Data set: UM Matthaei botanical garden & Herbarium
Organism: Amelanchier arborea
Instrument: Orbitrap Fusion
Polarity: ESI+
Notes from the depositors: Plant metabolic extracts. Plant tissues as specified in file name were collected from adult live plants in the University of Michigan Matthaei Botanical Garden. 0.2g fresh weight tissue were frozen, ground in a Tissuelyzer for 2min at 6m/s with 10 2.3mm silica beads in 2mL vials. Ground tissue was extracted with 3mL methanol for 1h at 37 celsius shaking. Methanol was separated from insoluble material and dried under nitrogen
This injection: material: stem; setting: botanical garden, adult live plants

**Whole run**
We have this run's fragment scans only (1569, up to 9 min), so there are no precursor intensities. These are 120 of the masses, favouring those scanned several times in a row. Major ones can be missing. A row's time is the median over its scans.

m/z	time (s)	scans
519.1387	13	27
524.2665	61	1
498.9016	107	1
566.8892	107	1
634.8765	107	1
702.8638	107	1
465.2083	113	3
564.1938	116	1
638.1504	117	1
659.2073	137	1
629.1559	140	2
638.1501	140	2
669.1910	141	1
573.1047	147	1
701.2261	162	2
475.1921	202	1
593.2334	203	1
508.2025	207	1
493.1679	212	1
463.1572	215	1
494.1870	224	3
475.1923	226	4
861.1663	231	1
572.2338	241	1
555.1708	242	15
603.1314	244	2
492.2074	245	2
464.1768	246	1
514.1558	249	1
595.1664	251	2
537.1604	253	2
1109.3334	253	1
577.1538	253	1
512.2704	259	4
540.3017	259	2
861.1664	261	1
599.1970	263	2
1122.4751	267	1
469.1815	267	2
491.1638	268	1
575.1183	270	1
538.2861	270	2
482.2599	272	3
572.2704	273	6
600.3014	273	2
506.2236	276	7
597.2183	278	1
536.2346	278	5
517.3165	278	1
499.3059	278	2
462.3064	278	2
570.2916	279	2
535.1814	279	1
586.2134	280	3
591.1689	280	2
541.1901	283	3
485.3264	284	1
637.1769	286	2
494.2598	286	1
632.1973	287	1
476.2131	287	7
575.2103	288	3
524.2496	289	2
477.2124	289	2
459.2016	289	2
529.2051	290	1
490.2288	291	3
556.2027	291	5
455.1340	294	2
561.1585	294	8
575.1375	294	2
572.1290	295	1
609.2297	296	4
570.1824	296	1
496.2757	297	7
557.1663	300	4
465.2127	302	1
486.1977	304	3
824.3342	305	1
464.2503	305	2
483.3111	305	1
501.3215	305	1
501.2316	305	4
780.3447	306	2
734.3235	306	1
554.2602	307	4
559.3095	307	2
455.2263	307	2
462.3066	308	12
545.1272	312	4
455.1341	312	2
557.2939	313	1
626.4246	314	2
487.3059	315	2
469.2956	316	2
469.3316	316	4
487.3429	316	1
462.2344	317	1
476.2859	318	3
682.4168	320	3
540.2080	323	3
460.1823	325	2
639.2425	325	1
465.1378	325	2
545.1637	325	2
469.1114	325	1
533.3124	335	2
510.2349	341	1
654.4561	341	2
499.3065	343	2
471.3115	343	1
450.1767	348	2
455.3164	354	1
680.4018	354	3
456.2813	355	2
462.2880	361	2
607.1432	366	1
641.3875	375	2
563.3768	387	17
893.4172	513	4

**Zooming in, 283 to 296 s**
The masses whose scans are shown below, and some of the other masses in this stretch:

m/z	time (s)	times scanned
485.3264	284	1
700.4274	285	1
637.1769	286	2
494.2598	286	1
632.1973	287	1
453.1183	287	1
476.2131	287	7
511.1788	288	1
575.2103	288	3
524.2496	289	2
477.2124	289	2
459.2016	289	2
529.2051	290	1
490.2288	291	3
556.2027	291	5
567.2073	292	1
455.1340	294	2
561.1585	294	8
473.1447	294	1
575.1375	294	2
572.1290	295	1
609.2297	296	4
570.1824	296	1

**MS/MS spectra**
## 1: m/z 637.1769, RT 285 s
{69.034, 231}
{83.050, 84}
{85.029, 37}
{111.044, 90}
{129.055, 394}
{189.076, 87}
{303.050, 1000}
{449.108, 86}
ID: Tentatively Quercetin 3-(4''-acetylrhamnoside) 7-rhamnoside, CC(=O)OC1C(C)OC(Oc2c(-c3ccc(O)c(O)c3)oc3cc(OC4OC(C)C(O)C(O)C4O)cc(O)c3c2=O)C(O)C1O or a related isomer (C29H32O16, [M+H]+). (p = 0.54). Likely class: Flavonoids.
Assigned peaks:
  449.108 C21H21O11+
  303.050 C15H11O7+
  189.076 C8H13O5+
  129.055 C6H9O3+
  111.044 C6H7O2+
  83.050 C5H7O+
  69.034 C4H5O+

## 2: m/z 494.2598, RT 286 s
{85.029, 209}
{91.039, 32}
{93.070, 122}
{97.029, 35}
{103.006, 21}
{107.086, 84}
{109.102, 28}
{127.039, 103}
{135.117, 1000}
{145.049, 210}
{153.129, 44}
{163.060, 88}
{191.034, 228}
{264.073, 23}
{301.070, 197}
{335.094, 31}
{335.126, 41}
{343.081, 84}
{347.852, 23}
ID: Likely formula C22H36O11 ([M+NH4]+, ion C22H40NO11+). (p = 0.95). Likely class: Prenol lipids.
Assigned peaks:
  191.034 C10H7O4+
  163.060 C6H11O5+
  145.049 C6H9O4+
  135.117 C10H15+
  127.039 C6H7O3+
  107.086 C8H11+
  93.070 C7H9+
  85.029 C4H5O2+

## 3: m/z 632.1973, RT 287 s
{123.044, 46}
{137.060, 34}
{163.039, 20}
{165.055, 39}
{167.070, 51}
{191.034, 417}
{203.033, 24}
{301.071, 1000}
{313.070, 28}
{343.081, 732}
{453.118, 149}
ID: Tentatively O=C1CC(c2ccc(OC3OC(CO)C(O)C(O)C3O)c(O)c2)c2c(O)cc3c(c2O1)CC(O)C(c1ccc(O)c(O)c1)O3 or a related isomer (C30H30O14, [M+NH4]+). (p = 0.52). Likely class: Flavonoids.
Assigned peaks:
  453.118 C24H21O9+
  343.081 C18H15O7+
  301.071 C16H13O6+
  191.034 C10H7O4+
  167.070 C9H11O3+
  123.044 C7H7O2+
Ranked candidates for C30H30O14 [M+NH4]+:
  O=C1CC(c2ccc(OC3OC(CO)C(O)C(O)C3O)c(O)c2)c2c(O)cc3c(c2O1)CC(O)C(c1ccc(O)c(O)c1)O3 7%
  Cinchonain Id 7-glucoside, O=C1CC(c2ccc(O)c(O)c2)c2c(OC3OC(CO)C(O)C(O)C3O)cc3c(c2O1)CC(O)C(c1ccc(O)c(O)c1)O3 6%
  other 87%

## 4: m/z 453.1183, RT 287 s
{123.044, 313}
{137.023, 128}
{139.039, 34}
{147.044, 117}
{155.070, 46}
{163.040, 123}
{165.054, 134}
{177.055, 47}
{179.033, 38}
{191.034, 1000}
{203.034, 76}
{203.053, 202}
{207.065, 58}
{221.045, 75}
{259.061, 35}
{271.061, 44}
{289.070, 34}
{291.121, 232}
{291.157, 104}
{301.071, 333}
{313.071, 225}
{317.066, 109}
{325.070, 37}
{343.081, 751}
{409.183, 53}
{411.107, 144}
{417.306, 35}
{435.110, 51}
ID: [M+H]+ of C24H20O9; best candidate, uncertain: Cinchonain-Ib, O=C1CC(c2ccc(O)c(O)c2)c2c(cc(O)c3c2OC(c2ccc(O)c(O)c2)C(O)C3)O1. (p = 0.65).
Assigned peaks:
  411.107 C22H19O8+ loss of C2H2O
  343.081 C18H15O7+
  317.066 C16H13O7+
  313.071 C17H13O6+
  301.071 C16H13O6+
  271.061 C15H11O5+
  221.045 C11H9O5+
  207.065 C11H11O4+
  203.034 C11H7O4+
  191.034 C10H7O4+
  177.055 C10H9O3+
  165.054 C9H9O3+
  163.040 C9H7O3+
  155.070 C8H11O3+
  147.044 C9H7O2+
  137.023 C7H5O3+
  123.044 C7H7O2+
Ranked candidates for C24H20O9 [M+H]+:
  Cinchonain-Ib, O=C1CC(c2ccc(O)c(O)c2)c2c(cc(O)c3c2OC(c2ccc(O)c(O)c2)C(O)C3)O1 65%
  cinchonain Id, O=C1CC(c2ccc(O)c(O)c2)c2c(O)cc3c(c2O1)CC(O)C(c1ccc(O)c(O)c1)O3 5%
  O=C1CC(c2ccc(O)c(O)c2)c2c(cc3c(c2O)CC(O)C(c2ccc(O)c(O)c2)O3)O1 4%
  other 26%

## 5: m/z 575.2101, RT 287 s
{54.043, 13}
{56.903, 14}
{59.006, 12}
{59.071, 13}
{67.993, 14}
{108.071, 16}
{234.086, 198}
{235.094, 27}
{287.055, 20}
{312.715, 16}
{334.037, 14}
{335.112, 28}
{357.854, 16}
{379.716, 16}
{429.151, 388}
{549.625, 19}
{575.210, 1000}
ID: The ion is C27H36NaO12+. (p = 1.00).
Assigned peaks:
  575.210 C27H36NaO12+ (precursor)
  429.151 C21H26NaO8+
  287.055 C15H11O6+
  235.094 C11H16NaO4+
  234.086 C11H15NaO4+•

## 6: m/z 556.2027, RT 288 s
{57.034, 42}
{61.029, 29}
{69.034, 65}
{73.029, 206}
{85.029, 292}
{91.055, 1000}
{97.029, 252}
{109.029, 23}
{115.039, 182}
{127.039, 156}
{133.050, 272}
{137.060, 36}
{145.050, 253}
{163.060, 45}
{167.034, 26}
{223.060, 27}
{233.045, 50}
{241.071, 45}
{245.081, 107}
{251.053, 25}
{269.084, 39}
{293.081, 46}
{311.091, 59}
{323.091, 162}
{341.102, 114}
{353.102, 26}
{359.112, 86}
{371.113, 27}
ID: Likely formula C25H30O13 ([M+NH4]+, ion C25H34NO13+). (p = 0.97).
Assigned peaks:
  359.112 C19H19O7+
  293.081 C18H13O4+
  245.081 C14H13O4+
  241.071 C11H13O6+
  233.045 C12H9O5+
  163.060 C6H11O5+
  145.050 C6H9O4+
  133.050 C5H9O4+
  127.039 C6H7O3+
  115.039 C5H7O3+
  97.029 C5H5O2+
  91.055 C7H7+
  85.029 C4H5O2+
  73.029 C3H5O2+
  69.034 C4H5O+
  57.034 C3H5O+
Ranked candidates for C25H30O13 [M+NH4]+:
  O=C(OCc1ccccc1)c1cc(O)ccc1OC1OC(COC2OCC(O)C(O)C2O)C(O)C(O)C1O (in silico) 8%
  O=C(OCc1ccccc1)c1c(O)cccc1OC1OC(COC2OCC(O)C(O)C2O)C(O)C(O)C1O (in silico) 5%
  O=C(OCc1ccccc1)c1ccc(OC2OC(COC3OCC(O)C(O)C3O)C(O)C(O)C2O)cc1O 4%
  other 83%

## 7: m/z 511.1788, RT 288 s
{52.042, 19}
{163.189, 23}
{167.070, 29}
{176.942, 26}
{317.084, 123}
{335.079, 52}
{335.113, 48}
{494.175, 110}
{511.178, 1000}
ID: The ion is C22H32NaO12+. (p = 0.90).
Assigned peaks:
  511.178 C22H32NaO12+ (precursor)
  494.175 C22H31NaO11+•
  335.113 C17H19O7+
  317.084 C11H18NaO9+
  167.070 C9H11O3+

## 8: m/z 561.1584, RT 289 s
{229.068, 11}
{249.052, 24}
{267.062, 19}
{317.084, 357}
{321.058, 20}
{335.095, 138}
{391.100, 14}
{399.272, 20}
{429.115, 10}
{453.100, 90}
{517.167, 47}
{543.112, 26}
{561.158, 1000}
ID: Comes out with scan 6, and together they fit one molecule, C25H30O13, as [M+NH4]+ there and [M+Na]+ here. The ion is then C25H30NaO13+.
Assigned peaks:
  561.158 C25H30NaO13+ (precursor)
  517.167 C24H30NaO11+ loss of CO2
  453.100 C18H22NaO12+
  335.095 C11H20NaO10+
  321.058 C13H14NaO8+
  317.084 C11H18NaO9+
  267.062 C14H12NaO4+
  249.052 C14H10NaO3+
Ranked candidates for C25H30O13 [M+Na]+:
  O=C(OCc1ccccc1)c1c(O)cccc1OC1OC(COC2OCC(O)C(O)C2O)C(O)C(O)C1O (in silico) 15%
  O=C(OCc1ccccc1)c1c(O)cccc1OC1OC(COC2OCC(O)(CO)C2O)C(O)C(O)C1O 8%
  other 77%

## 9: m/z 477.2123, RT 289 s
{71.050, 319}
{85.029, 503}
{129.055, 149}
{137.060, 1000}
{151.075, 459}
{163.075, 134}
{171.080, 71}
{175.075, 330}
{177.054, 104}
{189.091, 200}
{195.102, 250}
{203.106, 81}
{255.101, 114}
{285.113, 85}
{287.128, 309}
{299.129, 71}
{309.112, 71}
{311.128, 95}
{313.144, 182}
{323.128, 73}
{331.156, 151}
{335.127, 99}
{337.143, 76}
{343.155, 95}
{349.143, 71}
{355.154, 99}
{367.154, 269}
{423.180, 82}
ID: Likely formula C25H32O9 ([M+H]+, ion C25H33O9+). (p = 0.85).
Assigned peaks:
  423.180 C25H27O6+ loss of 3 H2O
  367.154 C22H23O5+
  355.154 C21H23O5+
  349.143 C22H21O4+
  343.155 C20H23O5+
  331.156 C19H23O5+
  313.144 C19H21O4+
  311.128 C19H19O4+
  299.129 C18H19O4+
  287.128 C17H19O4+
  285.113 C17H17O4+
  255.101 C16H15O3+
  203.106 C13H15O2+
  195.102 C11H15O3+
  189.091 C12H13O2+
  177.054 C10H9O3+
  175.075 C11H11O2+
  171.080 C12H11O+
  163.075 C10H11O2+
  151.075 C9H11O2+
  137.060 C8H9O2+
  129.055 C6H9O3+
  85.029 C4H5O2+
  71.050 C4H7O+

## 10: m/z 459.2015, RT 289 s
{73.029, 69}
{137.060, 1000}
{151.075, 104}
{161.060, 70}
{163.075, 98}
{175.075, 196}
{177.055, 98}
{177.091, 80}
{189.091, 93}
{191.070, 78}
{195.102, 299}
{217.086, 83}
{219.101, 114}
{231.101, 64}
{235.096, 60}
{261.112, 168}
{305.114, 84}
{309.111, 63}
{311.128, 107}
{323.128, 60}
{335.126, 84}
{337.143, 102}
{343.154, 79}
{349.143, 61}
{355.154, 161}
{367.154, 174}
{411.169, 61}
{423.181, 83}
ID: Appears at about the same time as scan 9, and the two masses fit one molecule, C25H32O9, as [M+H]+ there and [M+H-H2O]+ here. So this ion is probably C25H31O8+.
Assigned peaks:
  423.181 C25H27O6+ loss of 2 H2O
  367.154 C22H23O5+ loss of C3H8O3
  355.154 C21H23O5+
  349.143 C22H21O4+
  343.154 C20H23O5+
  337.143 C21H21O4+
  323.128 C20H19O4+
  311.128 C19H19O4+
  309.111 C19H17O4+
  261.112 C15H17O4+
  235.096 C13H15O4+
  231.101 C14H15O3+
  219.101 C13H15O3+
  217.086 C13H13O3+
  195.102 C11H15O3+
  191.070 C11H11O3+
  189.091 C12H13O2+
  177.091 C11H13O2+
  177.055 C10H9O3+
  175.075 C11H11O2+
  163.075 C10H11O2+
  161.060 C10H9O2+
  151.075 C9H11O2+
  137.060 C8H9O2+
  73.029 C3H5O2+

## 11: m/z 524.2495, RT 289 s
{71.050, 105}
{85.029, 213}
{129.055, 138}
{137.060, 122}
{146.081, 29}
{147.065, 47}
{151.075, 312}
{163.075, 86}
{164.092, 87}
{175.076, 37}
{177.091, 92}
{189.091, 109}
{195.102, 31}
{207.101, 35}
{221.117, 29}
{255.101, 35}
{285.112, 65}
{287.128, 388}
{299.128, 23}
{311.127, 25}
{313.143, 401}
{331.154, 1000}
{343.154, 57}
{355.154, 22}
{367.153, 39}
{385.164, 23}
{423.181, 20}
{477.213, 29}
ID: Level 3: C26H34O10 | [M+NH4]+ | Icariside E4 or isomer | COc1cc(C2Oc3c(OC)cc(CCCO)cc3C2CO)ccc1OC1OC(C)C(O)C(O)C1O.
Assigned peaks:
  477.213 C25H33O9+ loss of CH5NO
  423.181 C25H27O6+
  343.154 C20H23O5+
  331.154 C19H23O5+
  313.143 C19H21O4+
  287.128 C17H19O4+
  221.117 C13H17O3+
  207.101 C12H15O3+
  195.102 C11H15O3+
  177.091 C11H13O2+
  175.076 C11H11O2+
  164.092 C6H14NO4+
  163.075 C10H11O2+
  151.075 C9H11O2+
  147.065 C6H11O4+
  137.060 C8H9O2+
  129.055 C6H9O3+
  85.029 C4H5O2+
  71.050 C4H7O+

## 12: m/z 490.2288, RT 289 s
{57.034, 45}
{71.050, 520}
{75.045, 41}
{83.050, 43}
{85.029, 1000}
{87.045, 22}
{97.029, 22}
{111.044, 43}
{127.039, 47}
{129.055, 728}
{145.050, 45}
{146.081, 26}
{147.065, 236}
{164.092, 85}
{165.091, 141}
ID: Tentatively Eugenol rutinoside, C=CCc1ccc(OC2OC(COC3OC(C)C(O)C(O)C3O)C(O)C(O)C2O)c(OC)c1 or a related isomer (C22H32O11, [M+NH4]+). (p = 0.52).
Assigned peaks:
  165.091 C10H13O2+
  164.092 C6H14NO4+
  147.065 C6H11O4+
  145.050 C6H9O4+
  129.055 C6H9O3+
  127.039 C6H7O3+
  111.044 C6H7O2+
  85.029 C4H5O2+
  83.050 C5H7O+
  75.045 C3H7O2+
  71.050 C4H7O+
  57.034 C3H5O+
Ranked candidates for C22H32O11 [M+NH4]+:
  Eugenol rutinoside, C=CCc1ccc(OC2OC(COC3OC(C)C(O)C(O)C3O)C(O)C(O)C2O)c(OC)c1 35%
  other 65%

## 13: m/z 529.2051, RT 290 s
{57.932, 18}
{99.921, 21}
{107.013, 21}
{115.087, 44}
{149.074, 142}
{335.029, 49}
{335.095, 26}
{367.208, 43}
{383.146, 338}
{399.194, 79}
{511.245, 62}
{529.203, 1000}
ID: Comes out with scan 11, and together they fit one molecule, C26H34O10, as [M+NH4]+ there and [M+Na]+ here. The ion is then C26H34NaO10+.
Assigned peaks:
  529.203 C26H34NaO10+ (precursor)
  383.146 C20H24NaO6+
  335.095 C11H20NaO10+

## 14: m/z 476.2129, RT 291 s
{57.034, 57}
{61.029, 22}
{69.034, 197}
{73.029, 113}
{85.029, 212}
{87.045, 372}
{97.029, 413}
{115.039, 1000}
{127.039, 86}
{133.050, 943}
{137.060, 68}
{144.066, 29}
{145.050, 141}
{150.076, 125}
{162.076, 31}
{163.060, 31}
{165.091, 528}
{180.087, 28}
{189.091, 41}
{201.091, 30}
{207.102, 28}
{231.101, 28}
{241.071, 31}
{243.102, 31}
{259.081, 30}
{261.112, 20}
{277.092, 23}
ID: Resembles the [M+NH4]+ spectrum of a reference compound (CC(C)=CCc1cc(OC2OC(COC3OCC(O)(CO)C3O)C(O)C(O)C2O)ccc1O, m/z 490.2283); the precursor differs by -CH2. 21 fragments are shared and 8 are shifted. Likely C21H30O11, observed as [M+NH4]+. Likely change: one CH2 fewer (demethylated form or lower homolog). The formula is firmer than the structure.
Assigned peaks:
  277.092 C11H17O8+
  261.112 C15H17O4+
  259.081 C11H15O7+
  243.102 C15H15O3+
  241.071 C11H13O6+
  231.101 C14H15O3+
  207.102 C12H15O3+
  189.091 C12H13O2+
  180.087 C6H14NO5+
  165.091 C10H13O2+
  163.060 C6H11O5+
  150.076 C5H12NO4+
  145.050 C6H9O4+
  133.050 C5H9O4+
  127.039 C6H7O3+
  115.039 C5H7O3+
  97.029 C5H5O2+
  87.045 C4H7O2+
  85.029 C4H5O2+
  73.029 C3H5O2+
  69.034 C4H5O+
  61.029 C2H5O2+
  57.034 C3H5O+

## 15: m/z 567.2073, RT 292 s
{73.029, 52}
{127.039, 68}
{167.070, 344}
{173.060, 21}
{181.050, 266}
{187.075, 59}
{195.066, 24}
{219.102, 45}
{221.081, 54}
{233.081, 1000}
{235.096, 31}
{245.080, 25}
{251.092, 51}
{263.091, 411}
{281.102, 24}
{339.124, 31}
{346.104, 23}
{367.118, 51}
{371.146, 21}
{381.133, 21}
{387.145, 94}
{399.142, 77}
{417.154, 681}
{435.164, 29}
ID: Likely formula C27H34O13 ([M+H]+, ion C27H35O13+). (p = 0.95).
Assigned peaks:
  417.154 C22H25O8+
  399.142 C22H23O7+
  387.145 C21H23O7+
  263.091 C14H15O5+
  251.092 C13H15O5+
  233.081 C13H13O4+
  221.081 C12H13O4+
  219.102 C13H15O3+
  187.075 C12H11O2+
  181.050 C9H9O4+
  167.070 C9H11O3+
  127.039 C6H7O3+
  73.029 C3H5O2+

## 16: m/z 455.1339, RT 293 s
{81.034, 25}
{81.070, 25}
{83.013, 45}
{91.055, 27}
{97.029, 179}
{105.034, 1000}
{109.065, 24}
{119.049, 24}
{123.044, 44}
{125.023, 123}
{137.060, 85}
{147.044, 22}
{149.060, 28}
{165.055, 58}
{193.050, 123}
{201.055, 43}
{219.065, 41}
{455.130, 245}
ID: Tentative composition C24H23O9+. (p = 0.78).
Assigned peaks:
  455.130 C24H23O9+ (precursor)
  219.065 C12H11O4+
  201.055 C12H9O3+
  193.050 C10H9O4+
  165.055 C9H9O3+
  137.060 C8H9O2+
  125.023 C6H5O3+
  123.044 C7H7O2+
  105.034 C7H5O+
  97.029 C5H5O2+
  83.013 C4H3O2+

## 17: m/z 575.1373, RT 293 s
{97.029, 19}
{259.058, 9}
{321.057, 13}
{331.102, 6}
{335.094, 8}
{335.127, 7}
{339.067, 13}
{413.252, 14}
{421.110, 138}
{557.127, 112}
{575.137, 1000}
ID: Tentative composition C25H28NaO14+. (p = 0.81).
Assigned peaks:
  575.137 C25H28NaO14+ (precursor)
  557.127 C25H26NaO13+ loss of H2O
  421.110 C18H22NaO10+
  339.067 C13H16NaO9+
  335.094 C11H20NaO10+
  321.057 C13H14NaO8+
  259.058 C12H12NaO5+
  97.029 C5H5O2+

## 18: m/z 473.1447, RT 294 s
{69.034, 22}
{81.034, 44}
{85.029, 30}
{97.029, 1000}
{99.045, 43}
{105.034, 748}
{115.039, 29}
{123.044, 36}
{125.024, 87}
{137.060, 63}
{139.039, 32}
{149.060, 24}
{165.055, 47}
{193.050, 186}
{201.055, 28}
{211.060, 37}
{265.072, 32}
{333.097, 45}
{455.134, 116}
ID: The ion is C24H25O10+. (p = 0.97).
Assigned peaks:
  455.134 C24H23O9+ loss of H2O
  333.097 C17H17O7+
  193.050 C10H9O4+
  165.055 C9H9O3+
  137.060 C8H9O2+
  125.024 C6H5O3+
  105.034 C7H5O+
  99.045 C5H7O2+
  97.029 C5H5O2+
  81.034 C5H5O+

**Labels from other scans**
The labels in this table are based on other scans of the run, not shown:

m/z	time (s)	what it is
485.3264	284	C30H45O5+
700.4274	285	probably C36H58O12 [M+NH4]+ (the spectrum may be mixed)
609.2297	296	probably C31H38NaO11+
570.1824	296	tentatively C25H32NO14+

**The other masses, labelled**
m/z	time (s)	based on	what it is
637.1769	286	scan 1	tentatively Quercetin 3-(4''-acetylrhamnoside) 7-rhamnoside or an isomer, C29H32O16 [M+H]+
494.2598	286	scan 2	probably C22H36O11 [M+NH4]+
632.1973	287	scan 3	tentatively O=C1CC(c2ccc(OC3OC(CO)C(O)C(O)C3O)c(O)c2)c2c(O)cc3c(c2O1)CC(O)C(c1ccc(O)c(O)c1)O3 or an isomer, C30H30O14 [M+NH4]+
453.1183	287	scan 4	tentatively Cinchonain-Ib, C24H20O9 [M+H]+
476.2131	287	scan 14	probably C21H30O11 [M+NH4]+
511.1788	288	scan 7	C22H32NaO12+
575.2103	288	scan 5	C27H36NaO12+
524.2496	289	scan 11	tentatively Icariside E4 or an isomer, C26H34O10 [M+NH4]+
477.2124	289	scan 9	probably C25H32O9 [M+H]+
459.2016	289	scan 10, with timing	probably [M+H-H2O]+ of the molecule that gives 477.2124 (C25H32O9)
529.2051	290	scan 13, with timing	probably [M+Na]+ of the molecule that gives 524.2496 (tentatively Icariside E4 or an isomer)
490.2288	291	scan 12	tentatively Eugenol rutinoside or an isomer, C22H32O11 [M+NH4]+
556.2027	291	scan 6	probably C25H30O13 [M+NH4]+
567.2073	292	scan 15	probably C27H34O13 [M+H]+
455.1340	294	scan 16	tentatively C24H23O9+
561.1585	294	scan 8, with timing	probably [M+Na]+ of the molecule that gives 556.2027 (C25H30O13)
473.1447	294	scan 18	C24H25O10+
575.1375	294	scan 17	tentatively C25H28NaO14+
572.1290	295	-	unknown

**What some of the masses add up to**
- At 289 s, 2 masses probably come from one molecule, tentatively Icariside E4 or an isomer (C26H34O10): 524.2496 [M+NH4]+ and 529.2051 [M+Na]+.
- At 289 s, 2 masses probably come from one molecule, C25H32O9: 477.2124 [M+H]+ and 459.2016 [M+H-H2O]+.
- At 291 s, 2 masses probably come from one molecule, C25H30O13: 556.2027 [M+NH4]+ and 561.1585 [M+Na]+.